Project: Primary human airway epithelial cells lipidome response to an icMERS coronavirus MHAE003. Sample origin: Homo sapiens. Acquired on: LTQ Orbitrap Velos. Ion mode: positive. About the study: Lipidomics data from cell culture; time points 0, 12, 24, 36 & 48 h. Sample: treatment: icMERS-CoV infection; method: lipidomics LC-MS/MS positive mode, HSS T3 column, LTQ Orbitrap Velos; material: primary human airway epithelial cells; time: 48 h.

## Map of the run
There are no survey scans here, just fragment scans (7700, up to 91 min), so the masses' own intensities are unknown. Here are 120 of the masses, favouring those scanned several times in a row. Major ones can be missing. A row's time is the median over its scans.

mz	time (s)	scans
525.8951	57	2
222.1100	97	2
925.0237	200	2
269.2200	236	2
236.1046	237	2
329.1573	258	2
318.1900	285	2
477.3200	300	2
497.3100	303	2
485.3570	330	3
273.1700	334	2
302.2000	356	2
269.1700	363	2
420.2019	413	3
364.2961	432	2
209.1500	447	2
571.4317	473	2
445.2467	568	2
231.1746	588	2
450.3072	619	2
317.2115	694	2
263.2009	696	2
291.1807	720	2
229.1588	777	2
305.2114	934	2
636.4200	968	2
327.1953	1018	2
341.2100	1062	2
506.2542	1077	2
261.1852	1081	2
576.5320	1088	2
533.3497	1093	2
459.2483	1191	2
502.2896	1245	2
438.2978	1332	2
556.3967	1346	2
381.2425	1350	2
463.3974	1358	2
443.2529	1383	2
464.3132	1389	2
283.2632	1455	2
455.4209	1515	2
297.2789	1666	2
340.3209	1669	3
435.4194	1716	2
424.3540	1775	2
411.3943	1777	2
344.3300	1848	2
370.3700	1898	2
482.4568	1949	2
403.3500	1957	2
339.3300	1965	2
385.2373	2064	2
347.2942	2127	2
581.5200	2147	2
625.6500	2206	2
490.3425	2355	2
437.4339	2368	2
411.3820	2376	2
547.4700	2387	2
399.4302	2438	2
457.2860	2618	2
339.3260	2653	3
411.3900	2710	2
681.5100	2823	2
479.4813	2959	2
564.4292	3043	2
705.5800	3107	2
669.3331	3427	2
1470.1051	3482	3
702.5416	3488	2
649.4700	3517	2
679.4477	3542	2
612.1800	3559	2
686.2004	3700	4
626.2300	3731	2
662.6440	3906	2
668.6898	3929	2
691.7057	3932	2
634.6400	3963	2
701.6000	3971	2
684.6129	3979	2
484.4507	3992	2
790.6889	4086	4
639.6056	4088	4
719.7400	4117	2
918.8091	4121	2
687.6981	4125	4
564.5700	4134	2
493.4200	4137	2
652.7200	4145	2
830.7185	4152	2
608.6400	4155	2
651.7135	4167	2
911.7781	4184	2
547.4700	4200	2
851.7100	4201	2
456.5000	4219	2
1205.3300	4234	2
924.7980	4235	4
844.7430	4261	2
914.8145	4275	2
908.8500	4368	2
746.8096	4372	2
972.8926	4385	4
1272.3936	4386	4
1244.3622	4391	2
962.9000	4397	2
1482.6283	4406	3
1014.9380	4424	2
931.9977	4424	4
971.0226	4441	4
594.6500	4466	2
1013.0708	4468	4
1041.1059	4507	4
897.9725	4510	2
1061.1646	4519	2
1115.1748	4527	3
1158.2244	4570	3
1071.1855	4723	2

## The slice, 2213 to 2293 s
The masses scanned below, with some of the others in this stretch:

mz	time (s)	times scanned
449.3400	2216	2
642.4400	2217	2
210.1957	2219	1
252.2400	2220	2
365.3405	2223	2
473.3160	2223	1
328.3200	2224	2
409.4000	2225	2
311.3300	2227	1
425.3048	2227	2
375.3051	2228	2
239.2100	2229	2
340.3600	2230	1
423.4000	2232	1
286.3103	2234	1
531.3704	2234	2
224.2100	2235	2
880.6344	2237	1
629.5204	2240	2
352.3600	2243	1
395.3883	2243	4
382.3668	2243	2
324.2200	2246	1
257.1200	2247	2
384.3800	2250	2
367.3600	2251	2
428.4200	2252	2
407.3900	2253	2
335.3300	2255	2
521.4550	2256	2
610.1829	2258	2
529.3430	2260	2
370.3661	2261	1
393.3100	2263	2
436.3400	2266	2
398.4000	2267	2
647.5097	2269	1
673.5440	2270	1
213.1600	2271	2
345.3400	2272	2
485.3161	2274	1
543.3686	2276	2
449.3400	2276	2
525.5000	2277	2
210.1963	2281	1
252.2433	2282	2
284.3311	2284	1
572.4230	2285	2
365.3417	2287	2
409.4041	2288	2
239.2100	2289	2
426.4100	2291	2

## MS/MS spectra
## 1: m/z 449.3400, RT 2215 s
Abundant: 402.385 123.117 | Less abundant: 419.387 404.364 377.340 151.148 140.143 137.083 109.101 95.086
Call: Low-mass fragments fit 151.148 C11H19+, 140.143 C9H18N+, 123.117 C9H15+, 109.101 C8H13+, 95.086 C7H11+.

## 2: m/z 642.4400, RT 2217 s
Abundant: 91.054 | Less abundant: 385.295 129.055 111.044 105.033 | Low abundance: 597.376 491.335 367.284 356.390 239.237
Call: Likely formula C38H56O7 ([M+NH4]+, ion C38H60NO7+). (p = 0.81).
Peak formulas, by exact mass: 91.054: C7H7+; 105.033: C7H5O+; 111.044: C6H7O2+; 129.055: C6H9O3+; 239.237: C16H31O+; 356.390: C23H50NO+; 367.284: C22H39O4+; 385.295: C22H41O5+; 491.335: C29H47O6+ (loss of C9H13NO); 597.376: C36H53O7+ (loss of C2H7N)

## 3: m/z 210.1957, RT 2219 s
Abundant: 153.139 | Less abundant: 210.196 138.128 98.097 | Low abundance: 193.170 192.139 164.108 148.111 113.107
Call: Likely formula C12H23N3 ([M+H]+, ion C12H24N3+). (p = 0.85).
Peak formulas, by exact mass: 98.097: C6H12N+ (loss of C6H12N2); 113.107: C6H13N2+ (loss of C6H11N); 138.128: C9H16N+ (loss of C3H8N2); 153.139: C9H17N2+ (loss of C3H7N); 193.170: C12H21N2+ (loss of NH3); 210.196: C12H24N3+ (precursor)

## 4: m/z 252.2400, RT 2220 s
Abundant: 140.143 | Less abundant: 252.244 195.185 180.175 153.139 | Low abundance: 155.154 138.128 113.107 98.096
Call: No annotation.

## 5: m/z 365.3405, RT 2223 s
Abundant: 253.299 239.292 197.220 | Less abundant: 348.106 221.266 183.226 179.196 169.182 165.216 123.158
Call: Ion formula C24H45O2+; adduct and structure open. A better scan would help confirm this. Some main peaks are unassigned, so the spectrum may be mixed.

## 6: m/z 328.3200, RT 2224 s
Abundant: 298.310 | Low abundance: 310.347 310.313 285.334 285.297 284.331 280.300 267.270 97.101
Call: Likely formula C20H41NO2 ([M+H]+, ion C20H42NO2+). (p = 0.87).
Chance of each structure for C20H41NO2 [M+H]+: NAE 18:0, CCCCCCCCCCCCCCCCCC(=O)NCCO, p=23%; N,N-Dimethylsphingosine, CCCCCCCCCCCCCC=CC(O)C(CO)N(C)C, p=3%; other, p=74%
Peak formulas, by exact mass: 280.300: C19H38N+ (loss of CH4O2); 284.331: C19H42N+ (loss of CO2); 298.310: C19H40NO+ (loss of CH2O)

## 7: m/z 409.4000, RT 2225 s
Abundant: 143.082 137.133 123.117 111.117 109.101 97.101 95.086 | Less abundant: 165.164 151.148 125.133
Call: Likely formula C27H52O2 ([M+H]+, ion C27H53O2+). (p = 0.92).
Peak formulas, by exact mass: 95.086: C7H11+; 97.101: C7H13+; 109.101: C8H13+; 111.117: C8H15+; 123.117: C9H15+; 125.133: C9H17+; 137.133: C10H17+; 151.148: C11H19+; 165.164: C12H21+

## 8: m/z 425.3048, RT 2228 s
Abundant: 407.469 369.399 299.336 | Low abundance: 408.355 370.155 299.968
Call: Ion formula C28H41O3+; adduct and structure open. A better scan would help confirm this. Some main peaks are unassigned, so the spectrum may be mixed.

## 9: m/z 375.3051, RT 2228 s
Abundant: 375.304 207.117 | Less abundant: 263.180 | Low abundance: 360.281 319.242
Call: Ion formula probably C28H39+. (p = 0.75).
Peak formulas, by exact mass: 207.117: C16H15+ (loss of C12H24); 263.180: C20H23+ (loss of C8H16); 319.242: C24H31+ (loss of C4H8); 375.304: C28H39+ (precursor)

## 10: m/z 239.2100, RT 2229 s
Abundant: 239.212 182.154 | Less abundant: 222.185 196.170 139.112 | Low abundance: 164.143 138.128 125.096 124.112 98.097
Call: Ion formula C14H27N2O+; adduct and structure open. (p = 0.95).
Peak formulas, by exact mass: 98.097: C6H12N+ (loss of C8H15NO); 124.112: C8H14N+ (loss of C6H13NO); 125.096: C8H13O+ (loss of C6H14N2); 138.128: C9H16N+ (loss of C5H11NO); 139.112: C9H15O+ (loss of C5H12N2); 164.143: C11H18N+ (loss of C3H9NO); 182.154: C11H20NO+ (loss of C3H7N); 196.170: C12H22NO+ (loss of C2H5N); 222.185: C14H24NO+ (loss of NH3); 239.212: C14H27N2O+ (precursor)

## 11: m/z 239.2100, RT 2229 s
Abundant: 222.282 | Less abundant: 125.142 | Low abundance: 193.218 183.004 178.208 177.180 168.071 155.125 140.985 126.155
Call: Ion formula C14H27N2O+; adduct and structure open. A better scan would help confirm this. Some main peaks are unassigned, so the spectrum may be mixed.

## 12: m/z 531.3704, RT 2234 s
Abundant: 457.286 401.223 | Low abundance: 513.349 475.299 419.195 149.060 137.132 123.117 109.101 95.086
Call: Low-mass fragments fit 137.132 C10H17+, 123.117 C9H15+, 109.101 C8H13+, 95.086 C7H11+.

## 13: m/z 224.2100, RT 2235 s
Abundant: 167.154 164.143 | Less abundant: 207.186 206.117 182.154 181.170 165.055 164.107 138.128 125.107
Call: Ion formula probably C13H26N3+. A better scan would help confirm this. (p = 0.67).
Peak formulas, by exact mass: 125.107: C7H13N2+ (loss of C6H13N); 138.128: C9H16N+ (loss of C4H10N2); 164.143: C11H18N+ (loss of C2H8N2); 167.154: C10H19N2+ (loss of C3H7N); 181.170: C11H21N2+ (loss of C2H5N); 207.186: C13H23N2+ (loss of NH3)

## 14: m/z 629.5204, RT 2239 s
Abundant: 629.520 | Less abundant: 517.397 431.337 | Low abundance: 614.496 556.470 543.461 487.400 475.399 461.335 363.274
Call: Likely inorganic or metal-containing ion. A better scan would help confirm this. (p = 0.78)

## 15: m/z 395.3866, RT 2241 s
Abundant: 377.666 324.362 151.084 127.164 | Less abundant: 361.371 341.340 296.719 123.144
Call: Ion formula C26H51O2+; adduct and structure open. A better scan would help confirm this. Some main peaks are unassigned, so the spectrum may be mixed.

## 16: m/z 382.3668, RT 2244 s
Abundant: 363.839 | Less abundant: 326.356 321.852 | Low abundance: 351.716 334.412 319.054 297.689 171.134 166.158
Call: Ion formula probably C24H48NO2+. Some main peaks are unassigned, so the spectrum may be mixed.

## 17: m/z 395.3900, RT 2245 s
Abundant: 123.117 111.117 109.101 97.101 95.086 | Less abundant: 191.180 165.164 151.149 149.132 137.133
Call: Likely formula C26H50O2 ([M+H]+, ion C26H51O2+). (p = 0.79).
Peak formulas, by exact mass: 95.086: C7H11+; 97.101: C7H13+; 109.101: C8H13+; 111.117: C8H15+; 123.117: C9H15+; 137.133: C10H17+; 149.132: C11H17+; 151.149: C11H19+; 165.164: C12H21+; 191.180: C14H23+

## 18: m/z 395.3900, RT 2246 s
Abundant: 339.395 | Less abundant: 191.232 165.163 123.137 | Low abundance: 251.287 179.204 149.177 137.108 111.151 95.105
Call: Ion formula C26H51O2+; adduct and structure open. A better scan would help confirm this. Some main peaks are unassigned, so the spectrum may be mixed.

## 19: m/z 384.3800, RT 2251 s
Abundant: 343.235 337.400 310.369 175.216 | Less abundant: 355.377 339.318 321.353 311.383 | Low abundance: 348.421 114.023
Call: Ion formula probably C24H50NO2+. A better scan would help confirm this. Some main peaks are unassigned, so the spectrum may be mixed.

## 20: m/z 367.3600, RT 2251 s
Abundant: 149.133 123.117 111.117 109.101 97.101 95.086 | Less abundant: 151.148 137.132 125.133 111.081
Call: Low-mass fragments fit 151.148 C11H19+, 149.133 C11H17+, 137.132 C10H17+, 125.133 C9H17+, 123.117 C9H15+, 111.117 C8H15+, 109.101 C8H13+, 97.101 C7H13+, 95.086 C7H11+.

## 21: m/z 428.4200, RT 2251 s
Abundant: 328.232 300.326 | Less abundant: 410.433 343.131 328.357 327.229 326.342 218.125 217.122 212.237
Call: Unknown.

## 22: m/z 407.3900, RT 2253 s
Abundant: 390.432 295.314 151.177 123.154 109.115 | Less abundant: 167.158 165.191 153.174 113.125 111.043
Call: Ion formula C27H51O2+; adduct and structure open. A better scan would help confirm this. Some main peaks are unassigned, so the spectrum may be mixed.

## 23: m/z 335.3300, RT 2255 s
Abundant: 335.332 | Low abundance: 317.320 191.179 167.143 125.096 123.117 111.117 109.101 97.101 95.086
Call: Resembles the [M+H-H2O]+ spectrum of Lactobacillic acid (CCCCCCC1CC1CCCCCCCCCC(=O)O, m/z 279.2682); the precursor differs by +C4H8. That gives C23H43O+. Treat the relationship as a lead only.
Peak formulas, by exact mass: 95.086: C7H11+; 97.101: C7H13+; 109.101: C8H13+; 111.117: C8H15+; 123.117: C9H15+; 125.096: C8H13O+; 167.143: C11H19O+ (loss of C12H24); 191.179: C14H23+ (loss of C9H20O); 317.320: C23H41+ (loss of H2O); 335.332: C23H43O+ (precursor)

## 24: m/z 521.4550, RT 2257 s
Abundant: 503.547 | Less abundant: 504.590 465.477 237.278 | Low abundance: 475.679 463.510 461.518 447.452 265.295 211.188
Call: Ion formula C33H61O4+; adduct and structure open. A better scan would help confirm this. Some main peaks are unassigned, so the spectrum may be mixed.

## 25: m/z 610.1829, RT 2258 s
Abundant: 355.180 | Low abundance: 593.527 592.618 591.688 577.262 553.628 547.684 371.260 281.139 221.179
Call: Likely siloxane background ion. A better scan would help confirm this. (p = 0.93)

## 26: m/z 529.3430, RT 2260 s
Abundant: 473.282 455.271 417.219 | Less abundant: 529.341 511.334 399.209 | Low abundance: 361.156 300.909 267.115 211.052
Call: Neutral losses: H2O to 511.334, C4H8 to 473.282. Formula candidates: C34H45N2O3+, score 0.44; C31H49N2O3S+, score 0.09.

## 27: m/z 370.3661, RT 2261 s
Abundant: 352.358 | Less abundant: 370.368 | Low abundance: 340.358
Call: Likely formula C23H47NO2 ([M+H]+, ion C23H48NO2+). (p = 0.93).
Peak formulas, by exact mass: 352.358: C23H46NO+ (loss of H2O); 370.368: C23H48NO2+ (precursor)

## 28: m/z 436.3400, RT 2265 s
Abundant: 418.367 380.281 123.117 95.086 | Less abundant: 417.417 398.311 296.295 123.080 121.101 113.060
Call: Ion formula probably C26H46NO4+. A better scan would help confirm this. (p = 0.73).
Peak formulas, by exact mass: 95.086: C7H11+; 113.060: C6H9O2+; 121.101: C9H13+; 123.080: C8H11O+; 123.117: C9H15+; 296.295: C19H38NO+ (loss of C7H8O3); 380.281: C22H38NO4+ (loss of C4H8)

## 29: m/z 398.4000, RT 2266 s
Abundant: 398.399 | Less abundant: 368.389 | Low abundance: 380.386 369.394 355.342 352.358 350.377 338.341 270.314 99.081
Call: Ion formula probably C25H52NO2+. (p = 0.76).
Peak formulas, by exact mass: 99.081: C6H11O+; 270.314: C18H40N+ (loss of C7H12O2); 338.341: C22H44NO+ (loss of C3H8O); 350.377: C24H48N+ (loss of CH4O2); 352.358: C23H46NO+ (loss of C2H6O); 368.389: C24H50NO+ (loss of CH2O); 398.399: C25H52NO2+ (precursor)

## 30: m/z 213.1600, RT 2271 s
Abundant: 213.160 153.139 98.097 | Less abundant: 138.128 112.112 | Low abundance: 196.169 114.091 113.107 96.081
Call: Likely formula C11H20N2O2 ([M+H]+, ion C11H21N2O2+). (p = 0.90).
Peak formulas, by exact mass: 96.081: C6H10N+ (loss of C5H11NO2); 98.097: C6H12N+ (loss of C5H9NO2); 112.112: C7H14N+ (loss of C4H7NO2); 138.128: C9H16N+ (loss of C2H5NO2); 153.139: C9H17N2+ (loss of C2H4O2); 213.160: C11H21N2O2+ (precursor)

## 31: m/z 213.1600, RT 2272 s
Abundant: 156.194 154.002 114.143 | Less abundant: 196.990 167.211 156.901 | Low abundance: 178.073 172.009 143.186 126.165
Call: Ion formula C11H21N2O2+; adduct and structure open. A better scan would help confirm this. Some main peaks are unassigned, so the spectrum may be mixed.

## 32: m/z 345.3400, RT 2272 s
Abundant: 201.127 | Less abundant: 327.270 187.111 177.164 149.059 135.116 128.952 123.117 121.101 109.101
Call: Low-mass fragments fit 123.117 C9H15+, 121.101 C9H13+, 109.101 C8H13+.

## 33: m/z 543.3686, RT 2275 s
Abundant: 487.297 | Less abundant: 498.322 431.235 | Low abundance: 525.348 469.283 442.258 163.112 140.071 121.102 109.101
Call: Low-mass fragments fit 121.102 C9H13+, 109.101 C8H13+.

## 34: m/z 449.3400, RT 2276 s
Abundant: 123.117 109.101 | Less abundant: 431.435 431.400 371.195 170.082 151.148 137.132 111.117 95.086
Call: Low-mass fragments fit 151.148 C11H19+, 137.132 C10H17+, 123.117 C9H15+, 111.117 C8H15+, 109.101 C8H13+, 95.086 C7H11+.

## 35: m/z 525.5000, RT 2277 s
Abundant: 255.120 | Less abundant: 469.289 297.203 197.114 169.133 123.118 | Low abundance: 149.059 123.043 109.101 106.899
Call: Low-mass fragments fit 123.118 C9H15+, 109.101 C8H13+.

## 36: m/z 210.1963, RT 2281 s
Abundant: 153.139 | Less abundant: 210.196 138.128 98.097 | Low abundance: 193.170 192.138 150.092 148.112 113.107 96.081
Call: Likely formula C12H23N3 ([M+H]+, ion C12H24N3+). (p = 0.85).
Peak formulas, by exact mass: 98.097: C6H12N+ (loss of C6H12N2); 113.107: C6H13N2+ (loss of C6H11N); 138.128: C9H16N+ (loss of C3H8N2); 153.139: C9H17N2+ (loss of C3H7N); 193.170: C12H21N2+ (loss of NH3); 210.196: C12H24N3+ (precursor)

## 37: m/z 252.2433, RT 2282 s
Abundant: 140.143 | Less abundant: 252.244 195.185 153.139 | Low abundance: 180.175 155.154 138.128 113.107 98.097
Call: Likely formula C15H29N3 ([M+H]+, ion C15H30N3+). (p = 0.98).
Peak formulas, by exact mass: 98.097: C6H12N+ (loss of C9H18N2); 138.128: C9H16N+ (loss of C6H14N2); 140.143: C9H18N+ (loss of C6H12N2); 153.139: C9H17N2+ (loss of C6H13N); 155.154: C9H19N2+ (loss of C6H11N); 180.175: C12H22N+ (loss of C3H8N2); 195.185: C12H23N2+ (loss of C3H7N); 252.244: C15H30N3+ (precursor)

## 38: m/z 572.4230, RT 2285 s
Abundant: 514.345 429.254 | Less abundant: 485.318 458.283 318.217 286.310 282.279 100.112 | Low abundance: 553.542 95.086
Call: Low-mass fragments fit 100.112 C6H14N+, 95.086 C7H11+.

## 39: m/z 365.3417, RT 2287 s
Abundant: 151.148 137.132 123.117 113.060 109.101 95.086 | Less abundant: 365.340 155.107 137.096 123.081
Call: Ion formula C24H45O2+; adduct and structure open. (p = 0.96).
Peak formulas, by exact mass: 95.086: C7H11+; 109.101: C8H13+; 113.060: C6H9O2+; 123.081: C8H11O+; 123.117: C9H15+; 137.096: C9H13O+; 137.132: C10H17+; 151.148: C11H19+; 155.107: C9H15O2+; 365.340: C24H45O2+ (precursor)

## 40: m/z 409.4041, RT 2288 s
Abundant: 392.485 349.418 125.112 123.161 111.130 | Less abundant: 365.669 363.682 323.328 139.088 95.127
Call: Ion formula C27H53O2+; adduct and structure open. A better scan would help confirm this. Some main peaks are unassigned, so the spectrum may be mixed.

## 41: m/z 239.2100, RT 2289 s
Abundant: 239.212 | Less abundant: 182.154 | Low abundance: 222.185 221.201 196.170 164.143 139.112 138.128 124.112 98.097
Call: Ion formula C14H27N2O+; adduct and structure open. (p = 0.95).
Peak formulas, by exact mass: 98.097: C6H12N+ (loss of C8H15NO); 124.112: C8H14N+ (loss of C6H13NO); 138.128: C9H16N+ (loss of C5H11NO); 139.112: C9H15O+ (loss of C5H12N2); 164.143: C11H18N+ (loss of C3H9NO); 182.154: C11H20NO+ (loss of C3H7N); 196.170: C12H22NO+ (loss of C2H5N); 221.201: C14H25N2+ (loss of H2O); 222.185: C14H24NO+ (loss of NH3); 239.212: C14H27N2O+ (precursor)

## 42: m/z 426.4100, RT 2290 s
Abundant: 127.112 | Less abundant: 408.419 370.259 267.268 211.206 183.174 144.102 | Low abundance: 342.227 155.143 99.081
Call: Unassigned.

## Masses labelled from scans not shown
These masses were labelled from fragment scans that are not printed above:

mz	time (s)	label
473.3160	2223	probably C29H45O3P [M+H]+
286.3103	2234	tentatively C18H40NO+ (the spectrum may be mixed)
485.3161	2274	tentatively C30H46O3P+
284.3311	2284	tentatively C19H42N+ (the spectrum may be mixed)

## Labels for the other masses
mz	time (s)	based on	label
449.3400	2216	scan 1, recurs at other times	unknown (perhaps background, or a peak's tail)
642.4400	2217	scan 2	probably C38H56O7 [M+NH4]+
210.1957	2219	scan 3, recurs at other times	probably C12H23N3 [M+H]+ (perhaps background, or a peak's tail)
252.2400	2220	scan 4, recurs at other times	unknown (perhaps background, or a peak's tail)
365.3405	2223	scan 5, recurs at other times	probably C24H45O2+ (the spectrum may be mixed) (perhaps background, or a peak's tail)
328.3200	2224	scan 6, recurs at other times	probably C20H41NO2 [M+H]+ (perhaps background, or a peak's tail)
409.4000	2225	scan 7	probably C27H52O2 [M+H]+
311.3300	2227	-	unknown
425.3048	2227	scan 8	probably C28H41O3+ (the spectrum may be mixed)
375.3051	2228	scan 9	tentatively C28H39+
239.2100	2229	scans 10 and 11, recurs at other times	C14H27N2O+ (perhaps background, or a peak's tail)
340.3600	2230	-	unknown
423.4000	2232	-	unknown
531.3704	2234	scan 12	unknown
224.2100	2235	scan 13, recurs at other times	tentatively C13H26N3+ (perhaps background, or a peak's tail)
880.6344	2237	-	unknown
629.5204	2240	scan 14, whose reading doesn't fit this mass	unknown
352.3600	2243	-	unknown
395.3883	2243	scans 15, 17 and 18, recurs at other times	probably C26H50O2 [M+H]+ (perhaps background, or a peak's tail)
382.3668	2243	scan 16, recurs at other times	tentatively C24H48NO2+ (the spectrum may be mixed) (perhaps background, or a peak's tail)
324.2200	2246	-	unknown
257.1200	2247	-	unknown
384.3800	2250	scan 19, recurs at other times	tentatively C24H50NO2+ (the spectrum may be mixed) (perhaps background, or a peak's tail)
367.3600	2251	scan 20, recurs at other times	unknown (perhaps background, or a peak's tail)
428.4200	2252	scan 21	unknown
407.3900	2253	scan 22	probably C27H51O2+ (the spectrum may be mixed)
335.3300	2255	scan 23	C23H43O+
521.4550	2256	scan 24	probably C33H61O4+ (the spectrum may be mixed)
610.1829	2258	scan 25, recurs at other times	probably a siloxane background ion (perhaps background, or a peak's tail)
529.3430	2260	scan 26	unknown
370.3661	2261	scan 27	probably C23H47NO2 [M+H]+
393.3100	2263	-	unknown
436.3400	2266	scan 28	tentatively C26H46NO4+
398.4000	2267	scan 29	tentatively C25H52NO2+
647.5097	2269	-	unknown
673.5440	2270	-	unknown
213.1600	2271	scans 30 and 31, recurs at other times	probably C11H20N2O2 [M+H]+ (perhaps background, or a peak's tail)
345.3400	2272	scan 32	unknown
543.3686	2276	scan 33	unknown
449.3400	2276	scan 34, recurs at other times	unknown (perhaps background, or a peak's tail)
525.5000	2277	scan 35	unknown
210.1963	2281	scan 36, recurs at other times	probably C12H23N3 [M+H]+ (perhaps background, or a peak's tail)
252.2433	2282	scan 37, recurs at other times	probably C15H29N3 [M+H]+ (perhaps background, or a peak's tail)
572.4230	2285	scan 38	unknown
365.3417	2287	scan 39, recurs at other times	C24H45O2+ (perhaps background, or a peak's tail)
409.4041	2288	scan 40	probably C27H53O2+ (the spectrum may be mixed)
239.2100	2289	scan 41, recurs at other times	C14H27N2O+ (perhaps background, or a peak's tail)
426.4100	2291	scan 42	unknown